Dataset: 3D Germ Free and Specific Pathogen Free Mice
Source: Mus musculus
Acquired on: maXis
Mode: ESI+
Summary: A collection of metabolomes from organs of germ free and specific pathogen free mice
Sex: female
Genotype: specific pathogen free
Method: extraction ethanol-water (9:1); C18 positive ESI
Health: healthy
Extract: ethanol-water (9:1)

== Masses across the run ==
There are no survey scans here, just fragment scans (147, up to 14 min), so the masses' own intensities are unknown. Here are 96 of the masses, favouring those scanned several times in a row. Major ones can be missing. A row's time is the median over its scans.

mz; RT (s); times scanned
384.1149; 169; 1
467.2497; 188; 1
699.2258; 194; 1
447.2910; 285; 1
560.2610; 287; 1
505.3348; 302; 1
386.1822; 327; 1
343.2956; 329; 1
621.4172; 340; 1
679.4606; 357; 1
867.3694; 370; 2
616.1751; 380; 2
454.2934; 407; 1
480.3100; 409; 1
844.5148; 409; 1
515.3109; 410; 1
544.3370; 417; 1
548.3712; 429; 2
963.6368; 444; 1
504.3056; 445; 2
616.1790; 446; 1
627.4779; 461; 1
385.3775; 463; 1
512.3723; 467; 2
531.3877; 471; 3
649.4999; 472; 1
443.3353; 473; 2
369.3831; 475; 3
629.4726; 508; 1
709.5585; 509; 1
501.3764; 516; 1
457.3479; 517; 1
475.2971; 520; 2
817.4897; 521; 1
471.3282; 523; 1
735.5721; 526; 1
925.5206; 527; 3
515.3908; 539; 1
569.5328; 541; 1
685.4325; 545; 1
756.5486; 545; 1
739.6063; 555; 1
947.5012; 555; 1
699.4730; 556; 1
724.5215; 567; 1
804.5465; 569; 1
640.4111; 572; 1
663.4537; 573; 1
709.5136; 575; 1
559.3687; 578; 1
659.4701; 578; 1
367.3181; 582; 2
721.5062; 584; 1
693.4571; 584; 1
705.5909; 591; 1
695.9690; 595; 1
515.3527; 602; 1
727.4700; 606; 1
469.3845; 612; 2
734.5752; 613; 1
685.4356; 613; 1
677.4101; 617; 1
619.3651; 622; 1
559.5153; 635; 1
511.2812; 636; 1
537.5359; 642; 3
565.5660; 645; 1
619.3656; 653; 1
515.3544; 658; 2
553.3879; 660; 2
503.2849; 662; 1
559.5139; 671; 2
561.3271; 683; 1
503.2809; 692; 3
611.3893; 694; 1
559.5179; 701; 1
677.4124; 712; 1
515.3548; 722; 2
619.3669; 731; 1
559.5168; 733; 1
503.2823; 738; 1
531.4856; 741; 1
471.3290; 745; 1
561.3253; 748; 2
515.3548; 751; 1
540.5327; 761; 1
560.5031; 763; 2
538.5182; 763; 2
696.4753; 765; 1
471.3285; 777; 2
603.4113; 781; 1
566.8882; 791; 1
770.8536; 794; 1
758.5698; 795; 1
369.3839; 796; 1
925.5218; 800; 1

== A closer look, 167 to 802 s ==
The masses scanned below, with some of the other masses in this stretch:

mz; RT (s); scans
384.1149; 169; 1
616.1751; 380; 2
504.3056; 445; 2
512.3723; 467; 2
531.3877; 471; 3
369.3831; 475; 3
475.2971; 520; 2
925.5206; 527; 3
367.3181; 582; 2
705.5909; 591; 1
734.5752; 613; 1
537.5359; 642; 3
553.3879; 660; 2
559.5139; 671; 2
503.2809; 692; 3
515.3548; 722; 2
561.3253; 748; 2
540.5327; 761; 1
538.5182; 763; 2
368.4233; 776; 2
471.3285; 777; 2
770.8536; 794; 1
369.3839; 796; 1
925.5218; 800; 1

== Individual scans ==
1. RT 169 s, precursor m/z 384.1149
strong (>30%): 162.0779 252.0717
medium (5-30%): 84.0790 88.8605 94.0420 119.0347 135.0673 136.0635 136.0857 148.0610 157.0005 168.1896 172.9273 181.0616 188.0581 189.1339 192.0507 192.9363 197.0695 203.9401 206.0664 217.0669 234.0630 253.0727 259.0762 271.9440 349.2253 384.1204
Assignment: Best structure, with high confidence: S-N6-succinyladenosine, O=C(O)CC(Nc1ncnc2c1ncn2C1OC(CO)C(O)C1O)C(=O)O (C14H17N5O8, [M+H]+).
Peak formulas, by exact mass: m/z 135.0673 C6H7N4+ | m/z 136.0635 C7H8N2O+• | m/z 162.0779 C7H8N5+ | m/z 181.0616 C8H9N2O3+ | m/z 188.0581 C10H8N2O2+• | m/z 217.0669 C4H13N2O8+ | m/z 234.0630 C9H8N5O3+
Possible structures for C14H17N5O8 [M+H]+ (probability): 0.92 S-N6-succinyladenosine, O=C(O)CC(Nc1ncnc2c1ncn2C1OC(CO)C(O)C1O)C(=O)O | 0.08 something else

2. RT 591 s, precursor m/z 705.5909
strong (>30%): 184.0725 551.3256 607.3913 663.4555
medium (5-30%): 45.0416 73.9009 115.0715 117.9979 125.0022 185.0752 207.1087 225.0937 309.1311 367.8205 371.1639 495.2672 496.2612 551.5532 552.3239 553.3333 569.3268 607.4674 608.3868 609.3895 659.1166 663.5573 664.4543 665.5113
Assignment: Level 3: SM 34:0;O2 | C39H81N2O6P | [M+H]+.
Peak formulas, by exact mass: m/z 184.0725 C5H15NO4P+ | m/z 551.5532 C35H71N2O2+

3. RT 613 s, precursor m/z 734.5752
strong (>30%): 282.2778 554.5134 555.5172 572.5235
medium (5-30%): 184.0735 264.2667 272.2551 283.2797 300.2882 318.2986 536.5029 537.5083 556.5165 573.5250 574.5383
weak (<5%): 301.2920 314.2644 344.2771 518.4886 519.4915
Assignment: Ion C40H80NO10+, likely [M+H]+ of C40H79NO10; structure open. Likely class: Sphingolipids.
Peak formulas, by exact mass: m/z 282.2778 C18H36NO+ | m/z 300.2882 C18H38NO2+ | m/z 318.2986 C18H40NO3+ | m/z 536.5029 C34H66NO3+ | m/z 554.5134 C34H68NO4+ | m/z 572.5235 C34H70NO5+ | m/z 574.5383 C34H72NO5+

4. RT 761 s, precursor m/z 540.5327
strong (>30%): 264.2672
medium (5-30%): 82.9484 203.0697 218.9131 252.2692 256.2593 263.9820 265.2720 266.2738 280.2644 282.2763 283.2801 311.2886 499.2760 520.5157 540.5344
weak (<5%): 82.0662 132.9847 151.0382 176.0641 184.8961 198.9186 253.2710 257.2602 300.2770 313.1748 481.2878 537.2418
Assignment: Ion formula C34H70NO3+; adduct and structure open.
Peak formulas, by exact mass: m/z 252.2692 C17H34N+ | m/z 264.2672 C18H34N+ | m/z 280.2644 C18H34NO+ | m/z 540.5344 C34H70NO3+ precursor

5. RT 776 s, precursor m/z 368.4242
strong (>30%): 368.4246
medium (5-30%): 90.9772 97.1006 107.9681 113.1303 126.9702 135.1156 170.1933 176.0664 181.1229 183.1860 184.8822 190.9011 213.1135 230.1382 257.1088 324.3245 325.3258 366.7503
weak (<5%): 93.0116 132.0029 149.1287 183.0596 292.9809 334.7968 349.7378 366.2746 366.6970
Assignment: Tentative composition C25H54N+. This scan alone may not settle the call.

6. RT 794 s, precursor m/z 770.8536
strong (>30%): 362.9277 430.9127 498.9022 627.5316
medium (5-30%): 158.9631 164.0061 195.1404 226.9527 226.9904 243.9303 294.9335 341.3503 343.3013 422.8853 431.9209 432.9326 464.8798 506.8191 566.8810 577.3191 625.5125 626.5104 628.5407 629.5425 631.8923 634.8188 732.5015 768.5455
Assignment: Reads as salt cluster ion. This scan alone may not settle the call.

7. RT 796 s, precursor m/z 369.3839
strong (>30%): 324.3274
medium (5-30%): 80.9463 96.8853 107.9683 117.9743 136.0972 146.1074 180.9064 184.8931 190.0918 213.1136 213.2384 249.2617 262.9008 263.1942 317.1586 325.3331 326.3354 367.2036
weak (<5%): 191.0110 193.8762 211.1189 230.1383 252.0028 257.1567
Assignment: Ion C23H49N2O+, likely [M+H]+ of C23H48N2O; structure open.
Peak formulas, by exact mass: m/z 324.3274 C21H42NO+
Possible structures for C23H48N2O [M+H]+ (probability): 0.47 Stearamidopropyl dimethylamine, CCCCCCCCCCCCCCCCCC(=O)NCCCN(C)C | 0.11 N-[3-(dimethylamino)propyl]-16-methylheptadecanamide, CC(C)CCCCCCCCCCCCCCC(=O)NCCCN(C)C | 0.42 something else

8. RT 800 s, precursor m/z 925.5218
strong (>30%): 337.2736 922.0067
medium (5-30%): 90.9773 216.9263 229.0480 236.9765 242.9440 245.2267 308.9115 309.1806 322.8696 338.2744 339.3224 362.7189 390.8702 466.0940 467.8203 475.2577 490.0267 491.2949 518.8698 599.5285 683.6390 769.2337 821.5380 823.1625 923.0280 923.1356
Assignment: [M+H]+ of C45H82O15P2; a weak lead is CCCCCC=CCC=CCCCCCCCC(=O)OCC(O)COP(=O)(O)OCC(O)COP(=O)(O)OCC(O)COC(=O)CCCCCCCC=CCC=CCCCCC or something close to it.
Peak formulas, by exact mass: m/z 229.0480 C6H14O7P+ | m/z 242.9440 C4H5O8P2+ | m/z 245.2267 C18H29+ | m/z 309.1806 C14H30O5P+ | m/z 337.2736 C21H37O3+
Possible structures for C45H82O15P2 [M+H]+ (probability): 0.43 CCCCCC=CCC=CCCCCCCCC(=O)OCC(O)COP(=O)(O)OCC(O)COP(=O)(O)OCC(O)COC(=O)CCCCCCCC=CCC=CCCCCC | 0.57 something else

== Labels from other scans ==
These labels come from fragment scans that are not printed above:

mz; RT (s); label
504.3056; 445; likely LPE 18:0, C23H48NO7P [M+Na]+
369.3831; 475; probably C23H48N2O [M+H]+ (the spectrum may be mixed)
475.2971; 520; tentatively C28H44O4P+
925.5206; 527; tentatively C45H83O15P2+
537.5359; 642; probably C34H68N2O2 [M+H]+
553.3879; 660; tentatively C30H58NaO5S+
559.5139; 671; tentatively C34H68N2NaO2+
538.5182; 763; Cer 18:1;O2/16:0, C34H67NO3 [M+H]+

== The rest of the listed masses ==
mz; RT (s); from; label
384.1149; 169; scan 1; S-N6-succinyladenosine, C14H17N5O8 [M+H]+
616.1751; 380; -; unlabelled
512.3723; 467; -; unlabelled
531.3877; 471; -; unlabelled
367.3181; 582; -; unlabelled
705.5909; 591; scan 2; SM 34:0;O2, C39H81N2O6P [M+H]+
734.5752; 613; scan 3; probably C40H79NO10 [M+H]+
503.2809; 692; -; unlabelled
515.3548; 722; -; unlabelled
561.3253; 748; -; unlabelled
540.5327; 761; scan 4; C34H70NO3+
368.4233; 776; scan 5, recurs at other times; tentatively C25H54N+ (perhaps background, or a peak's tail)
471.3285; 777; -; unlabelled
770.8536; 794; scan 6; probably a salt cluster ion
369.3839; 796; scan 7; probably C23H48N2O [M+H]+
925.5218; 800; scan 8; tentatively CCCCCC=CCC=CCCCCCCCC(=O)OCC(O)COP(=O)(O)OCC(O)COP(=O)(O)OCC(O)COC(=O)CCCCCCCC=CCC=CCCCCC or an isomer, C45H82O15P2 [M+H]+